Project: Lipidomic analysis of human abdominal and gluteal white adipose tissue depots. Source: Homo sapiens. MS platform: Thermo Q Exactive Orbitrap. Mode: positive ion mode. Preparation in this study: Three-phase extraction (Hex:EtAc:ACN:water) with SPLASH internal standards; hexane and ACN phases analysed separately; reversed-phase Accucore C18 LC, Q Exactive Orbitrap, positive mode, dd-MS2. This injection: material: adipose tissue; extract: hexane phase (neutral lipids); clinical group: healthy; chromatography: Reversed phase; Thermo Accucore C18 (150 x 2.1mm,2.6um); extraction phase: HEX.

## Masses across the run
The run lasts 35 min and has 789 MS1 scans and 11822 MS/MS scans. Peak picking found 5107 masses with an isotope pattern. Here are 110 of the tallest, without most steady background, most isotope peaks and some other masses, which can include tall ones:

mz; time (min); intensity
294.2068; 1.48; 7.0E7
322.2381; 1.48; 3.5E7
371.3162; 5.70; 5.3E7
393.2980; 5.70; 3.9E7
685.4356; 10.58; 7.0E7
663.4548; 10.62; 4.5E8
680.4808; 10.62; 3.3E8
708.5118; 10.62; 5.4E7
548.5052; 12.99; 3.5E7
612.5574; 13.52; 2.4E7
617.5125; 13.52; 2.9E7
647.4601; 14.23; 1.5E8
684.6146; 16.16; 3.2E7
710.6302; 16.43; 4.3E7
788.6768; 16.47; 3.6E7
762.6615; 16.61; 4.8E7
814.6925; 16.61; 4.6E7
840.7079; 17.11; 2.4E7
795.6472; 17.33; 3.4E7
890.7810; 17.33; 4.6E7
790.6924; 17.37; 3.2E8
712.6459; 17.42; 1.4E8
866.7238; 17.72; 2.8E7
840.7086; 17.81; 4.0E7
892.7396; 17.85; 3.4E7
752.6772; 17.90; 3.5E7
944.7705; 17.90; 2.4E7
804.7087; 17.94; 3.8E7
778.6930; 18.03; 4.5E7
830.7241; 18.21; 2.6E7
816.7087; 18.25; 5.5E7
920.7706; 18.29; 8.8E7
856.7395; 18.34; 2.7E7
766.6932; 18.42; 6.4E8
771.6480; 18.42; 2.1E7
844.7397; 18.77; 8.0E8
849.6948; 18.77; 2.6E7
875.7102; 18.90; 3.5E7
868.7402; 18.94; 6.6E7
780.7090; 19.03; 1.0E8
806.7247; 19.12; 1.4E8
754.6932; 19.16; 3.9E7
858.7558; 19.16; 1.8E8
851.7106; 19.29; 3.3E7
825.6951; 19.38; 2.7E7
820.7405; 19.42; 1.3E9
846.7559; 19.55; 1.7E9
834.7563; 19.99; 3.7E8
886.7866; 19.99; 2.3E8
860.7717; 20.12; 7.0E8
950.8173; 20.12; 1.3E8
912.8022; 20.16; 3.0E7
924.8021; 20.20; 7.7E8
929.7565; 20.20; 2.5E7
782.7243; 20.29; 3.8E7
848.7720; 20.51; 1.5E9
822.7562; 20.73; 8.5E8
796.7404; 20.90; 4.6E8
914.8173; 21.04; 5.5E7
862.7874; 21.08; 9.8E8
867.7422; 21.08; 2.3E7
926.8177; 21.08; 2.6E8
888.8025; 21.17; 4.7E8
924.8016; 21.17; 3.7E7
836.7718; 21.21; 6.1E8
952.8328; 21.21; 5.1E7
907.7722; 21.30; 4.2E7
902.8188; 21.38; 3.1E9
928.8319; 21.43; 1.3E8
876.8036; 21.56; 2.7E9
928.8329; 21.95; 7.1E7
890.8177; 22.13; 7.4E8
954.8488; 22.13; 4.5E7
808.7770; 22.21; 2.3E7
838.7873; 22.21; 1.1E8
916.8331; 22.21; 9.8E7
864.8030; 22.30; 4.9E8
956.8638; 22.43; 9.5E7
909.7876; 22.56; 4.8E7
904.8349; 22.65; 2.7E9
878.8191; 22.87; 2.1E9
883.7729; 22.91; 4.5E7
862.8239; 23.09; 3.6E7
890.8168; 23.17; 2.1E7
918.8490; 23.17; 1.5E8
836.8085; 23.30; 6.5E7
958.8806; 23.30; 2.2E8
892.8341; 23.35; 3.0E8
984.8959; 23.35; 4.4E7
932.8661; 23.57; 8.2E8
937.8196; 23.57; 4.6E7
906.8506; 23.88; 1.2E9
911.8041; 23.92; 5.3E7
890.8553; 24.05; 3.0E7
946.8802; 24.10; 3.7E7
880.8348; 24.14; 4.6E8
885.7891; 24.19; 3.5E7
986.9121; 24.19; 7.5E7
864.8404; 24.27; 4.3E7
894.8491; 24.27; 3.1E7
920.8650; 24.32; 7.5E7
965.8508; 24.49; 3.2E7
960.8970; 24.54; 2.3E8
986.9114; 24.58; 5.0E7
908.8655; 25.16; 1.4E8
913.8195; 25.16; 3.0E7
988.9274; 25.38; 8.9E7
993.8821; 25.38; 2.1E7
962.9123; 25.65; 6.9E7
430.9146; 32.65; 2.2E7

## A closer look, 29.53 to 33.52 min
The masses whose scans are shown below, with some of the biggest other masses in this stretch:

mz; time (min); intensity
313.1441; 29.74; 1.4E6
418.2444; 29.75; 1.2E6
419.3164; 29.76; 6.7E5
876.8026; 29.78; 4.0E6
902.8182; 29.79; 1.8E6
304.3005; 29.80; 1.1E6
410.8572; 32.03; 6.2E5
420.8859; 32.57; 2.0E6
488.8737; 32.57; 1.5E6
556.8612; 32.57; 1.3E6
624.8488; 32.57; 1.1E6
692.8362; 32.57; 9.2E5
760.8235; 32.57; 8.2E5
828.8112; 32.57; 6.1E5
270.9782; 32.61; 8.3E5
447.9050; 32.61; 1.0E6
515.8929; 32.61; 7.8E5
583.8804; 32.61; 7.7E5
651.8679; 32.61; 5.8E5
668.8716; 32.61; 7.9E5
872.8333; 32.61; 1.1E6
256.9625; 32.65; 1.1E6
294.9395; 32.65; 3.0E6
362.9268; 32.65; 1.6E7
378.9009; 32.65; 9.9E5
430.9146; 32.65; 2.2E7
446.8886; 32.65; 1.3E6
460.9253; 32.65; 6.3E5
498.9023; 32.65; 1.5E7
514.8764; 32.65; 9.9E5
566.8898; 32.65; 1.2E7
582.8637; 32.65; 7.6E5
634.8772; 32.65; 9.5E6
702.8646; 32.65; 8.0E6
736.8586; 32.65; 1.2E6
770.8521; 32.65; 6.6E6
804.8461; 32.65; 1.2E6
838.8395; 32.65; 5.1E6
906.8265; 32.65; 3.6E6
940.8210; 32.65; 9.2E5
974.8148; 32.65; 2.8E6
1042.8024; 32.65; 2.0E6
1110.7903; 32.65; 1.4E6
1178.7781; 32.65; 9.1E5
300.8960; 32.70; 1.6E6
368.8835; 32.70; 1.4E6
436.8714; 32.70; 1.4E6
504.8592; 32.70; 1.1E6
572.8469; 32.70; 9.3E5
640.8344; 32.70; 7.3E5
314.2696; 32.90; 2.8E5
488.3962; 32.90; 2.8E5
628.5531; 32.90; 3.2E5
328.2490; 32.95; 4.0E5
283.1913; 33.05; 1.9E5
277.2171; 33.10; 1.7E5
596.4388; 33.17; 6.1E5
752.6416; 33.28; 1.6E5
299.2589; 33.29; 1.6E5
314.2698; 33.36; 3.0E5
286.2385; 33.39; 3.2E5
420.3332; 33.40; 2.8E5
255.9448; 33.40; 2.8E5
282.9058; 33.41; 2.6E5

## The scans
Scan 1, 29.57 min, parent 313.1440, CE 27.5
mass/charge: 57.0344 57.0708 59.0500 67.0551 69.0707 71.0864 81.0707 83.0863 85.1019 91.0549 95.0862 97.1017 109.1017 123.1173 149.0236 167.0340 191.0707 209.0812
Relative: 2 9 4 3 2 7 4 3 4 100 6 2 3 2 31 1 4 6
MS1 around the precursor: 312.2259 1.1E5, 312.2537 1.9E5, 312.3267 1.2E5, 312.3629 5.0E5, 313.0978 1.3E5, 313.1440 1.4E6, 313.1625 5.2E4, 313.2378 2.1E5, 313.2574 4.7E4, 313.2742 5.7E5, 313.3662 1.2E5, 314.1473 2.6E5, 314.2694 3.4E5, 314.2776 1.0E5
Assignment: [M+H]+ of C19H20O4: Benzyl butyl phthalate, CCCCOC(=O)c1ccccc1C(=O)OCc1ccccc1, or an isomer much like it. Likely class: Benzene and substituted derivatives.
Annotated peaks:
209.0812 = C11H13O4+
191.0707 = C11H11O3+
149.0236 = C8H5O3+
95.0862 = C7H11+
91.0549 = C7H7+
85.1019 = C6H13+
71.0864 = C5H11+
59.0500 = C3H7O+
57.0708 = C4H9+

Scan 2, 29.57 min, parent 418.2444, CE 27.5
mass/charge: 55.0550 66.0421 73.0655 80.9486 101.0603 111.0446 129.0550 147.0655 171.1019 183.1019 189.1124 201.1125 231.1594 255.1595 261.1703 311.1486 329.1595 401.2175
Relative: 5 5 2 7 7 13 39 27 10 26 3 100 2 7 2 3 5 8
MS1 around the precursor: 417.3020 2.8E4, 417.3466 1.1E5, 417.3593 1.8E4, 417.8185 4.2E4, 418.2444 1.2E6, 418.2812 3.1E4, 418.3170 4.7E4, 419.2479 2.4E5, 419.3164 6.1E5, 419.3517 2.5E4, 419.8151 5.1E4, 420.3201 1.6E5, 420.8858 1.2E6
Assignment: The ion is C20H36NO8+.
Annotated peaks:
401.2175 = C20H33O8+
255.1595 = C14H23O4+
201.1125 = C10H17O4+
183.1019 = C10H15O3+
171.1019 = C9H15O3+
147.0655 = C6H11O4+
129.0550 = C6H9O3+
111.0446 = C6H7O2+
101.0603 = C5H9O2+
55.0550 = C4H7+

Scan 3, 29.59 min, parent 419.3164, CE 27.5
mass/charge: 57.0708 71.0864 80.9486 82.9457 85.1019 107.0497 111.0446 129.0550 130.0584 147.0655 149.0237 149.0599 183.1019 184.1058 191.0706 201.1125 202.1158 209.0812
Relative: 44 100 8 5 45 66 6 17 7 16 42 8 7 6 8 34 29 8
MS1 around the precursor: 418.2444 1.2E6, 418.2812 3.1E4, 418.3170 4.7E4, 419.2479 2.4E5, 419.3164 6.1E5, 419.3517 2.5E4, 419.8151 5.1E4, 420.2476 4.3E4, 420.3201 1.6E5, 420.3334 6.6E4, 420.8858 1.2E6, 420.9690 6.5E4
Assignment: Likely formula C26H42O4 ([M+H]+, ion C26H43O4+).
Annotated peaks:
209.0812 = C11H13O4+
201.1125 = C10H17O4+
191.0706 = C11H11O3+
183.1019 = C10H15O3+
149.0599 = C9H9O2+
149.0237 = C8H5O3+
147.0655 = C6H11O4+
129.0550 = C6H9O3+
111.0446 = C6H7O2+
107.0497 = C7H7O+
85.1019 = C6H13+
71.0864 = C5H11+
57.0708 = C4H9+
Structure candidates for C26H42O4 [M+H]+, most likely first:
Diisononyl phthalate, CC(C)CCCCCCOC(=O)c1ccccc1C(=O)OCCCCCCC(C)C: 21%
Bis(3,5,5-trimethylhexyl) phthalate, CC(CCOC(=O)c1ccccc1C(=O)OCCC(C)CC(C)(C)C)CC(C)(C)C: 7%
Dinonyl phthalate, CCCCCCCCCOC(=O)c1ccccc1C(=O)OCCCCCCCCC: 5%
bis(4,6-dimethylheptyl) benzene-1,2-dicarboxylate, CC(C)CC(C)CCCOC(=O)c1ccccc1C(=O)OCCCC(C)CC(C)C: 3%
something else: 64%

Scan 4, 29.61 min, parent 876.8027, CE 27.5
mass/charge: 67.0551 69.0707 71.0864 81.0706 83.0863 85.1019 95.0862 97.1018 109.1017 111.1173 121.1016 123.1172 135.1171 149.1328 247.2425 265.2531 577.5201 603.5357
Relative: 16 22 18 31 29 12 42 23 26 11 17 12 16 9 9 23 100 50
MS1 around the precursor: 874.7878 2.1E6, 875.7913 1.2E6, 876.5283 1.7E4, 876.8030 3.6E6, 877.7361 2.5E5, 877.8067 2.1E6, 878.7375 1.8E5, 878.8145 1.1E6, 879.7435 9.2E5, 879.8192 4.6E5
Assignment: [M+NH4]+ of TG 52:2, C55H102O6 (rule-based lipid annotation). Sum composition; the individual chains are not resolved.
Annotated peaks:
603.5357 = C39H71O4+
577.5201 = C37H69O4+
265.2531 = C18H33O+
247.2425 = C18H31+
111.1173 = C8H15+
109.1017 = C8H13+
97.1018 = C7H13+
95.0862 = C7H11+
85.1019 = C6H13+
83.0863 = C6H11+
81.0706 = C6H9+
71.0864 = C5H11+
69.0707 = C5H9+
67.0551 = C5H7+

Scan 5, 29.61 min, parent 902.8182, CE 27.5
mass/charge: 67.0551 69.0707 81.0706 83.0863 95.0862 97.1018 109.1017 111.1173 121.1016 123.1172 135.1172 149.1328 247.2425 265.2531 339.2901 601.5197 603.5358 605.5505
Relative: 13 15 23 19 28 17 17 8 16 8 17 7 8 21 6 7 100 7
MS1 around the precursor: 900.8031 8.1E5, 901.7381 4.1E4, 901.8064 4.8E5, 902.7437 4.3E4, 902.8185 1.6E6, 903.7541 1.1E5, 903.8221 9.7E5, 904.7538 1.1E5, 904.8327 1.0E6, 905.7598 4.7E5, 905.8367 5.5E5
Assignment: [M+NH4]+ of TG 54:3, C57H104O6 (rule-based lipid annotation).
Annotated peaks:
603.5358 = C39H71O4+
601.5197 = C39H69O4+
339.2901 = C21H39O3+
265.2531 = C18H33O+
247.2425 = C18H31+
111.1173 = C8H15+
109.1017 = C8H13+
97.1018 = C7H13+
95.0862 = C7H11+
83.0863 = C6H11+
81.0706 = C6H9+
69.0707 = C5H9+
67.0551 = C5H7+

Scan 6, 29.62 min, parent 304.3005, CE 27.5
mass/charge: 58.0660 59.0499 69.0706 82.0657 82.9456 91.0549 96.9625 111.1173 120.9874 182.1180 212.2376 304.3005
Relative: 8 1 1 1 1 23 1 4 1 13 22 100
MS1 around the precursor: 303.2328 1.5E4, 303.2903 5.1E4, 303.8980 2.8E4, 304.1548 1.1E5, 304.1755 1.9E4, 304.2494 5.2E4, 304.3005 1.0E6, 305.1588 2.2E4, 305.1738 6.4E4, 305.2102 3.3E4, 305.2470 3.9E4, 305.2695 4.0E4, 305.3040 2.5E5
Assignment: [M]+ of C21H38N: Benzododecinium, CCCCCCCCCCCC[N+](C)(C)Cc1ccccc1, or an isomer much like it. Likely class: Benzene and substituted derivatives.
Annotated peaks:
304.3005 = C21H38N+ precursor
212.2376 = C14H30N+
111.1173 = C8H15+
91.0549 = C7H7+
69.0706 = C5H9+
58.0660 = C3H8N+

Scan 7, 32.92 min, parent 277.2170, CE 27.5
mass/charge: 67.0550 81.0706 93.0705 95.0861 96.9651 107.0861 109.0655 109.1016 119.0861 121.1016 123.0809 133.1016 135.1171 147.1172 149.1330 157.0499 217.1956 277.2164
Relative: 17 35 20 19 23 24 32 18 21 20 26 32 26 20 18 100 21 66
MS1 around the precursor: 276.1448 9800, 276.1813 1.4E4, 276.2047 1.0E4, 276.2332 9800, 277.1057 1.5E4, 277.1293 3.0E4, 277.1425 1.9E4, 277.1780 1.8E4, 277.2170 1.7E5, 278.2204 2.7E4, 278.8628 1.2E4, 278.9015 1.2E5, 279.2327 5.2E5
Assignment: The ion is C18H29O2+.
Annotated peaks:
277.2164 = C18H29O2+ precursor
217.1956 = C16H25+
147.1172 = C11H15+
133.1016 = C10H13+
123.0809 = C8H11O+
119.0861 = C9H11+
109.1016 = C8H13+
109.0655 = C7H9O+
107.0861 = C8H11+
95.0861 = C7H11+
93.0705 = C7H9+
81.0706 = C6H9+
67.0550 = C5H7+

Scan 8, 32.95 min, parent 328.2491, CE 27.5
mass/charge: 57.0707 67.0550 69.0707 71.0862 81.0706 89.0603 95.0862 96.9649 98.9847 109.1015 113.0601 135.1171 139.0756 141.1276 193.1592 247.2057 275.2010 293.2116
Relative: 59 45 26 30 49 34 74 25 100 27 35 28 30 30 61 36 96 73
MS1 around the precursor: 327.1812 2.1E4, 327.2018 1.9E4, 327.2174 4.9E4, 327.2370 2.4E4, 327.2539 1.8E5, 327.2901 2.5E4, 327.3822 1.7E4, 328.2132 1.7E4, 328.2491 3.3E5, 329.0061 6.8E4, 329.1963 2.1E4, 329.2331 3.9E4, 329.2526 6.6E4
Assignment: Likely formula C18H30O4 ([M+NH4]+, ion C18H34NO4+).
Annotated peaks:
293.2116 = C18H29O3+
275.2010 = C18H27O2+
193.1592 = C13H21O+
141.1276 = C9H17O+
139.0756 = C8H11O2+
113.0601 = C6H9O2+
109.1015 = C8H13+
95.0862 = C7H11+
81.0706 = C6H9+
71.0862 = C5H11+
69.0707 = C5H9+
67.0550 = C5H7+
57.0707 = C4H9+

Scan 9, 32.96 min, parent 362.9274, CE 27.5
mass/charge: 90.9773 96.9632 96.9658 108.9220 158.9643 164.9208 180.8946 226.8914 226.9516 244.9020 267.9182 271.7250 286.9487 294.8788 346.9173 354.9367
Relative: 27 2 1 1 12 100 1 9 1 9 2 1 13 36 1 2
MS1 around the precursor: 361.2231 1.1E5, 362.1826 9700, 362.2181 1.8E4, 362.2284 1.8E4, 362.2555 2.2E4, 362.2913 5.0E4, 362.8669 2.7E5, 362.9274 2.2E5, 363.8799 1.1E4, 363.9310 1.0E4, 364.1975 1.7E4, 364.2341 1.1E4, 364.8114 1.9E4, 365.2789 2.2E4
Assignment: Reads as salt cluster ion. The spectrum may be mixed.

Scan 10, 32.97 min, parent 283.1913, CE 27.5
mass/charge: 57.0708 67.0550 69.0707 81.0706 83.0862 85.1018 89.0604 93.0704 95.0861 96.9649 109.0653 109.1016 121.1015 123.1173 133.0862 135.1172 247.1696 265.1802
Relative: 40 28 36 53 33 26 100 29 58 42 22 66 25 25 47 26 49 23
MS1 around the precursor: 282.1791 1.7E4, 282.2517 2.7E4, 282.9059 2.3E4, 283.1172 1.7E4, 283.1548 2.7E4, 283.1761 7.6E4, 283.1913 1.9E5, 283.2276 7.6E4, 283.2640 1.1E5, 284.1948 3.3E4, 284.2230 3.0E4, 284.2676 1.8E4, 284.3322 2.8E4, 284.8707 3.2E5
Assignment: Likely formula C16H26O4 ([M+H]+, ion C16H27O4+). The spectrum may be mixed.
Annotated peaks:
265.1802 = C16H25O3+
247.1696 = C16H23O2+
109.1016 = C8H13+
109.0653 = C7H9O+
95.0861 = C7H11+
93.0704 = C7H9+
85.1018 = C6H13+
83.0862 = C6H11+
81.0706 = C6H9+
69.0707 = C5H9+
67.0550 = C5H7+
57.0708 = C4H9+

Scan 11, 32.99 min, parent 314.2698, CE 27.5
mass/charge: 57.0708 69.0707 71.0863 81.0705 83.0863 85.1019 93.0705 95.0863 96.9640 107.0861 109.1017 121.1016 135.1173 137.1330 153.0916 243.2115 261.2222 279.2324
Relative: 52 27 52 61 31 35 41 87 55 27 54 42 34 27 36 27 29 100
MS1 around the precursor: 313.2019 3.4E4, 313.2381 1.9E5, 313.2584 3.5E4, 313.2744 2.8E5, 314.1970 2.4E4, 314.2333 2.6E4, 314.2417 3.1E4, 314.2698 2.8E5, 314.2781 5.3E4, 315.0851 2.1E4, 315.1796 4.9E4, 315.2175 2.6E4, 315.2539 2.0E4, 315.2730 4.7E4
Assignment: Likely formula C18H32O3 ([M+NH4]+, ion C18H36NO3+).
Annotated peaks:
279.2324 = C18H31O2+
261.2222 = C18H29O+
243.2115 = C18H27+
153.0916 = C9H13O2+
109.1017 = C8H13+
107.0861 = C8H11+
95.0863 = C7H11+
93.0705 = C7H9+
85.1019 = C6H13+
83.0863 = C6H11+
81.0705 = C6H9+
71.0863 = C5H11+
69.0707 = C5H9+
57.0708 = C4H9+

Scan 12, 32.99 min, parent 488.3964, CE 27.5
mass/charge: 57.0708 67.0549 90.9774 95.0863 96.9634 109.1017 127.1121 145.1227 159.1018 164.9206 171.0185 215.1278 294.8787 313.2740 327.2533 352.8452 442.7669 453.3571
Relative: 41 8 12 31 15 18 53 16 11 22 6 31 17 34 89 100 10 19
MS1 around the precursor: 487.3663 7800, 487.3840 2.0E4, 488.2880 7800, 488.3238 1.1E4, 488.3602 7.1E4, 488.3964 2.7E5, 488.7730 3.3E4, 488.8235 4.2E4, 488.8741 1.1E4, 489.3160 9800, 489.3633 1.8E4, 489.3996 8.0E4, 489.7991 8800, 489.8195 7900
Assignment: The ion is C27H54NO6+.

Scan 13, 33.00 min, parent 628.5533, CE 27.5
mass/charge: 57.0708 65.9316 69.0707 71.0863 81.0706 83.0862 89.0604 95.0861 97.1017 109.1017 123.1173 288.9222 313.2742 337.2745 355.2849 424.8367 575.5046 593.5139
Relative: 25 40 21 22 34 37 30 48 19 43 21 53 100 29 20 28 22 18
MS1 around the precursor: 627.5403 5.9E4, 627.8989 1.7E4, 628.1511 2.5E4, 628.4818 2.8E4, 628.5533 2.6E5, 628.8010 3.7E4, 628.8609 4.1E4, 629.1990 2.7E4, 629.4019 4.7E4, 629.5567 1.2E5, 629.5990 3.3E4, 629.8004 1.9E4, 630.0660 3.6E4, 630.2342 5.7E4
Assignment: Best ion formula, uncertain: C37H74NO6+.
Annotated peaks:
575.5046 = C37H67O4+
355.2849 = C21H39O4+
337.2745 = C21H37O3+
313.2742 = C19H37O3+
109.1017 = C8H13+
97.1017 = C7H13+
95.0861 = C7H11+
83.0862 = C6H11+
81.0706 = C6H9+
71.0863 = C5H11+
69.0707 = C5H9+
57.0708 = C4H9+

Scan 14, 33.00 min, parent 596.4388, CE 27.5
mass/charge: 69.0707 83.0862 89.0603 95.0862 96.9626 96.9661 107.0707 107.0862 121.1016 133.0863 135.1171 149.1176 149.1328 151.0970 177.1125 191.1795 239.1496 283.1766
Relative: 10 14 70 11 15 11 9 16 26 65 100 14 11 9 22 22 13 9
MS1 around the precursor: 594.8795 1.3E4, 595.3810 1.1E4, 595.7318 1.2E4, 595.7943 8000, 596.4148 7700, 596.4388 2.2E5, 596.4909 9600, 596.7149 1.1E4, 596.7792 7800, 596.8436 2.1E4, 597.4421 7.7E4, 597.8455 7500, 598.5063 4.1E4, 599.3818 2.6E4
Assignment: Best ion formula, uncertain: C30H62NO10+.
Annotated peaks:
283.1766 = C12H27O7+
239.1496 = C10H23O6+
191.1795 = C14H23+
177.1125 = C8H17O4+
151.0970 = C6H15O4+
133.0863 = C6H13O3+
107.0862 = C8H11+
107.0707 = C4H11O3+
95.0862 = C7H11+
89.0603 = C4H9O2+
83.0862 = C6H11+
69.0707 = C5H9+

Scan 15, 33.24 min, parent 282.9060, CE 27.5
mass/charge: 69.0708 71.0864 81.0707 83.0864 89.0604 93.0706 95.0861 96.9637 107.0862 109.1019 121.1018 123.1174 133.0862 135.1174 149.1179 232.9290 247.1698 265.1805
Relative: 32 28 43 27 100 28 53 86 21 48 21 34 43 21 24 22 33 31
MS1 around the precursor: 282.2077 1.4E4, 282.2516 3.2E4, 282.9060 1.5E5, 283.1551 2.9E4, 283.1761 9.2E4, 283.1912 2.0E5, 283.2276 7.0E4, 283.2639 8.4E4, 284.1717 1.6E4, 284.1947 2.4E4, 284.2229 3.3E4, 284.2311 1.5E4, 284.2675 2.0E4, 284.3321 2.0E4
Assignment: Small ions: 81.0707 C6H9+, 71.0864 C5H11+, 69.0708 C5H9+. The spectrum may be mixed.

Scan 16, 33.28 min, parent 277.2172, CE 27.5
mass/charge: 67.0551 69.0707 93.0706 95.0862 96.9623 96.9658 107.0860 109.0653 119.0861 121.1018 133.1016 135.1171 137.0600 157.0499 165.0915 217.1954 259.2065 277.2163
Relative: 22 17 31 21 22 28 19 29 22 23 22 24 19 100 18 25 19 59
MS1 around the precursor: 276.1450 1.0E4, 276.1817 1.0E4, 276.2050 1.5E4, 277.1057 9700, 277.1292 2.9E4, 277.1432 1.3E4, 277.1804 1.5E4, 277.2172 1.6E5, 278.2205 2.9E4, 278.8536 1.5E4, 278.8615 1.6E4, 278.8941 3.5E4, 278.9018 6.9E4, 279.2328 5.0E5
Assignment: The ion is C18H29O2+.
Annotated peaks:
277.2163 = C18H29O2+ precursor
259.2065 = C18H27O+
217.1954 = C16H25+
165.0915 = C10H13O2+
137.0600 = C8H9O2+
133.1016 = C10H13+
119.0861 = C9H11+
109.0653 = C7H9O+
107.0860 = C8H11+
95.0862 = C7H11+
93.0706 = C7H9+
69.0707 = C5H9+
67.0551 = C5H7+

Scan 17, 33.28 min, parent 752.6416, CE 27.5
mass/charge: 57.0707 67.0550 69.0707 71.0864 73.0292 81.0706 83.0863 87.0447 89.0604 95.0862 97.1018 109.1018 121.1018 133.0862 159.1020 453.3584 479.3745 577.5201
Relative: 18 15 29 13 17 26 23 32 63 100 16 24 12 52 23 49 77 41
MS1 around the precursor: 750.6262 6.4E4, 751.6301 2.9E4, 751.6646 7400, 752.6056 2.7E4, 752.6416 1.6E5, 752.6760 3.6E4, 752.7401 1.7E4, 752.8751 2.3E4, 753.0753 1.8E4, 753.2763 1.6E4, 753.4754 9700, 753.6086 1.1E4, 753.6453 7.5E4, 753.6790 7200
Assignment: Best ion formula, uncertain: C45H86NO7+.
Annotated peaks:
577.5201 = C37H69O4+
479.3745 = C29H51O5+
453.3584 = C27H49O5+
159.1020 = C8H15O3+
109.1018 = C8H13+
97.1018 = C7H13+
95.0862 = C7H11+
87.0447 = C4H7O2+
83.0863 = C6H11+
81.0706 = C6H9+
73.0292 = C3H5O2+
71.0864 = C5H11+
69.0707 = C5H9+
67.0550 = C5H7+
57.0707 = C4H9+

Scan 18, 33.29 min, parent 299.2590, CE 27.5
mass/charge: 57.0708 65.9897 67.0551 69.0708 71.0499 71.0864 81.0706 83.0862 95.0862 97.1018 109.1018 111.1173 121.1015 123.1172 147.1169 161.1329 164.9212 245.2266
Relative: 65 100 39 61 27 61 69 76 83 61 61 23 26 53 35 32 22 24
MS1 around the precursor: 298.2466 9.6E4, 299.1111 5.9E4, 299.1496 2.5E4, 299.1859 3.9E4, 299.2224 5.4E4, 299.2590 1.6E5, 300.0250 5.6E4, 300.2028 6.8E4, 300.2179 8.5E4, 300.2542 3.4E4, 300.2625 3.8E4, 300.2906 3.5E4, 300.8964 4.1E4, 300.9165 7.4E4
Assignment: The ion is C18H35O3+. The spectrum may be mixed.
Annotated peaks:
245.2266 = C18H29+
161.1329 = C12H17+
147.1169 = C11H15+
111.1173 = C8H15+
109.1018 = C8H13+
97.1018 = C7H13+
95.0862 = C7H11+
83.0862 = C6H11+
81.0706 = C6H9+
71.0864 = C5H11+
71.0499 = C4H7O+
69.0708 = C5H9+
67.0551 = C5H7+
57.0708 = C4H9+

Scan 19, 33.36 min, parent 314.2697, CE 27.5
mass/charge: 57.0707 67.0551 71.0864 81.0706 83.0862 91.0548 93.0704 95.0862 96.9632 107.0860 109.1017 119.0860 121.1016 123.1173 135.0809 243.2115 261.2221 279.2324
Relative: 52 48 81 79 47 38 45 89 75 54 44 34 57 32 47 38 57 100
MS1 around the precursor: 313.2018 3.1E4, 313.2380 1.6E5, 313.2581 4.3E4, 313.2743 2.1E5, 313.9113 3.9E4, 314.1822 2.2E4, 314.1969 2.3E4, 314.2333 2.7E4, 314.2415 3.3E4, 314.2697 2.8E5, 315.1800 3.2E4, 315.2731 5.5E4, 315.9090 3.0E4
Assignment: Losses from the precursor: H2O + NH3 to 279.2324. Small ions: 109.1017 C8H13+, 107.0860 C8H11+, 95.0862 C7H11+, 93.0704 C7H9+, 91.0548 C7H7+, 83.0862 C6H11+, 81.0706 C6H9+, 71.0864 C5H11+, 67.0551 C5H7+, 57.0707 C4H9+. Commonly read as 91.0548 (benzyl or tropylium), though other structures fit.

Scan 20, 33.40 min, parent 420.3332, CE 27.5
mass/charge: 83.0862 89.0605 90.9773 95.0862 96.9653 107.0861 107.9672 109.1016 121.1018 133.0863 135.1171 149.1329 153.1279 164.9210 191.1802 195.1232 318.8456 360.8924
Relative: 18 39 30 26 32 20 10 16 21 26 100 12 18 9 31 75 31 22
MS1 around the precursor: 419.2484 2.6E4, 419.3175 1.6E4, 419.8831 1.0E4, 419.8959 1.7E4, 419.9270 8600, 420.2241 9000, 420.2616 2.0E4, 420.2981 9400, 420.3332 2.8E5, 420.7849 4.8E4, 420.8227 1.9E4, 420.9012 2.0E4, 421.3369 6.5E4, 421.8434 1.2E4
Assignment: Best ion formula, uncertain: C22H46NO6+.
Annotated peaks:
195.1232 = C8H19O5+
191.1802 = C14H23+
153.1279 = C10H17O+
109.1016 = C8H13+
107.0861 = C8H11+
95.0862 = C7H11+
83.0862 = C6H11+

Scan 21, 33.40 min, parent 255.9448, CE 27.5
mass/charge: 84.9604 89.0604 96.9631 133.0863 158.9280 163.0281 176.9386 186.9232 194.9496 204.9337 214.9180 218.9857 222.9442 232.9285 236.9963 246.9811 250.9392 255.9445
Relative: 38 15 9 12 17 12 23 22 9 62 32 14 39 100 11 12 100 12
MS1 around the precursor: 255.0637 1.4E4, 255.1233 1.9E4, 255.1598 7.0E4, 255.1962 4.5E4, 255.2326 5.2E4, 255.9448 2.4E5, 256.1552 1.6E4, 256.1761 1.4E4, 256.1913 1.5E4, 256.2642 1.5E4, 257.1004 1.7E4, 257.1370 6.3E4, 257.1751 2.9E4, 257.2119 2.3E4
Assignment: Reads as inorganic or metal-containing ion.

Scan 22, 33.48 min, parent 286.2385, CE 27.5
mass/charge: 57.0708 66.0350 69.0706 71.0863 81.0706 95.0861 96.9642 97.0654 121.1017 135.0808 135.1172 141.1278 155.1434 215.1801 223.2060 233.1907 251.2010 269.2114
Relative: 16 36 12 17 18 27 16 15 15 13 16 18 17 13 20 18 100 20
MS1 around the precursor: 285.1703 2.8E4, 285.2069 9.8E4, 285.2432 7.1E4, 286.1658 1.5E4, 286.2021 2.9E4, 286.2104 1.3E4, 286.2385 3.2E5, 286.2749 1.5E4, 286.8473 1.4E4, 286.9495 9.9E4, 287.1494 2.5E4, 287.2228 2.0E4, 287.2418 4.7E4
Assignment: Best ion formula, uncertain: C16H32NO3+.
Annotated peaks:
251.2010 = C16H27O2+
233.1907 = C16H25O+
223.2060 = C15H27O+
215.1801 = C16H23+
155.1434 = C10H19O+
141.1278 = C9H17O+
135.0808 = C9H11O+
97.0654 = C6H9O+
95.0861 = C7H11+
81.0706 = C6H9+
71.0863 = C5H11+
69.0706 = C5H9+
66.0350 = C4H4N+
57.0708 = C4H9+

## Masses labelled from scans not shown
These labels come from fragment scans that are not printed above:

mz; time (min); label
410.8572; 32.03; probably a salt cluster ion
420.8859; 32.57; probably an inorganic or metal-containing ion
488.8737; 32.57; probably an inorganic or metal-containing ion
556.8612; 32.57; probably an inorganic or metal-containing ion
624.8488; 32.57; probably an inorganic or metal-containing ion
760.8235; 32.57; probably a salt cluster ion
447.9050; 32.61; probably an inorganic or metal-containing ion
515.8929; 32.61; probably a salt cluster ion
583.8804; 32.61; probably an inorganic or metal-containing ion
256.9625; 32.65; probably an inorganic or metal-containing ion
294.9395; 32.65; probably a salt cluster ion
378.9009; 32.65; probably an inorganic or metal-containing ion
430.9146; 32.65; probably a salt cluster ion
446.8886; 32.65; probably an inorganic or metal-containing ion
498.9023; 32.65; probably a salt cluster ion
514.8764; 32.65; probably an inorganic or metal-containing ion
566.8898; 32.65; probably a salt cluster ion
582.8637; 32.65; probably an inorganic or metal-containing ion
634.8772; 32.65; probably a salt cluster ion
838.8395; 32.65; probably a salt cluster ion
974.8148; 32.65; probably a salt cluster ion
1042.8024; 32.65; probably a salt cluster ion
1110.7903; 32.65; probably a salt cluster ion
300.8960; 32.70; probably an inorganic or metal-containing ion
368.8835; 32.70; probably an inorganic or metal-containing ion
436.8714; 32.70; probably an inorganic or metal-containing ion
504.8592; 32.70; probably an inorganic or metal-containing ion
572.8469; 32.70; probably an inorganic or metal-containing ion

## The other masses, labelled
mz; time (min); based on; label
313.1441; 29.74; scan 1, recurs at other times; Benzyl butyl phthalate or an isomer, C19H20O4 [M+H]+, usually a lab contaminant (perhaps background, or a peak's tail)
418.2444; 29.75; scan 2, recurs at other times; C20H36NO8+ (perhaps background, or a peak's tail)
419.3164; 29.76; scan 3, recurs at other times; probably C26H42O4 [M+H]+ (perhaps background, or a peak's tail)
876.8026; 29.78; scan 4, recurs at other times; TG 52:2, C55H102O6 [M+NH4]+ (perhaps background, or a peak's tail)
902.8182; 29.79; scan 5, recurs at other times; TG 54:3, C57H104O6 [M+NH4]+ (perhaps background, or a peak's tail)
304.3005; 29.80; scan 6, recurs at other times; Benzododecinium or an isomer, C21H38N [M]+, usually a lab contaminant (perhaps background, or a peak's tail)
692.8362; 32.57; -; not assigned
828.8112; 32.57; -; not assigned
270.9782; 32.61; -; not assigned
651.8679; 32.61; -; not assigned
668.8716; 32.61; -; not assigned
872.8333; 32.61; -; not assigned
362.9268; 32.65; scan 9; probably a salt cluster ion
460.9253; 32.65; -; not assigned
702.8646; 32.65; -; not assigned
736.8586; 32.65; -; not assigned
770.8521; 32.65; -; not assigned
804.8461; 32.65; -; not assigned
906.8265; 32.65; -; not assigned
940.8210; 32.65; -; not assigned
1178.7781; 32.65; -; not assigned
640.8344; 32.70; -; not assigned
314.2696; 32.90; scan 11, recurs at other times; probably C18H32O3 [M+NH4]+ (perhaps background, or a peak's tail)
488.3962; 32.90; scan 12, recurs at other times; probably C27H54NO6+ (perhaps background, or a peak's tail)
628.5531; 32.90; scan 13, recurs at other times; tentatively C37H74NO6+ (perhaps background, or a peak's tail)
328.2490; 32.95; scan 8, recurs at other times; probably C18H30O4 [M+NH4]+ (perhaps background, or a peak's tail)
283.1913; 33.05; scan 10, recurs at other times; probably C16H26O4 [M+H]+ (the spectrum may be mixed) (perhaps background, or a peak's tail)
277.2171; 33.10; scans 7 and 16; C18H29O2+
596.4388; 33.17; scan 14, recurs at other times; tentatively C30H62NO10+ (perhaps background, or a peak's tail)
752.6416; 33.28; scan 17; tentatively C45H86NO7+
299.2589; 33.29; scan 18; C18H35O3+ (the spectrum may be mixed)
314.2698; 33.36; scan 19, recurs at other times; not assigned (perhaps background, or a peak's tail)
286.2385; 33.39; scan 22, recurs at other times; tentatively C16H32NO3+ (perhaps background, or a peak's tail)
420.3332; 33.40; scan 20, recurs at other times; tentatively C22H46NO6+ (perhaps background, or a peak's tail)
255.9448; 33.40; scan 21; probably an inorganic or metal-containing ion
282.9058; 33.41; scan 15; not assigned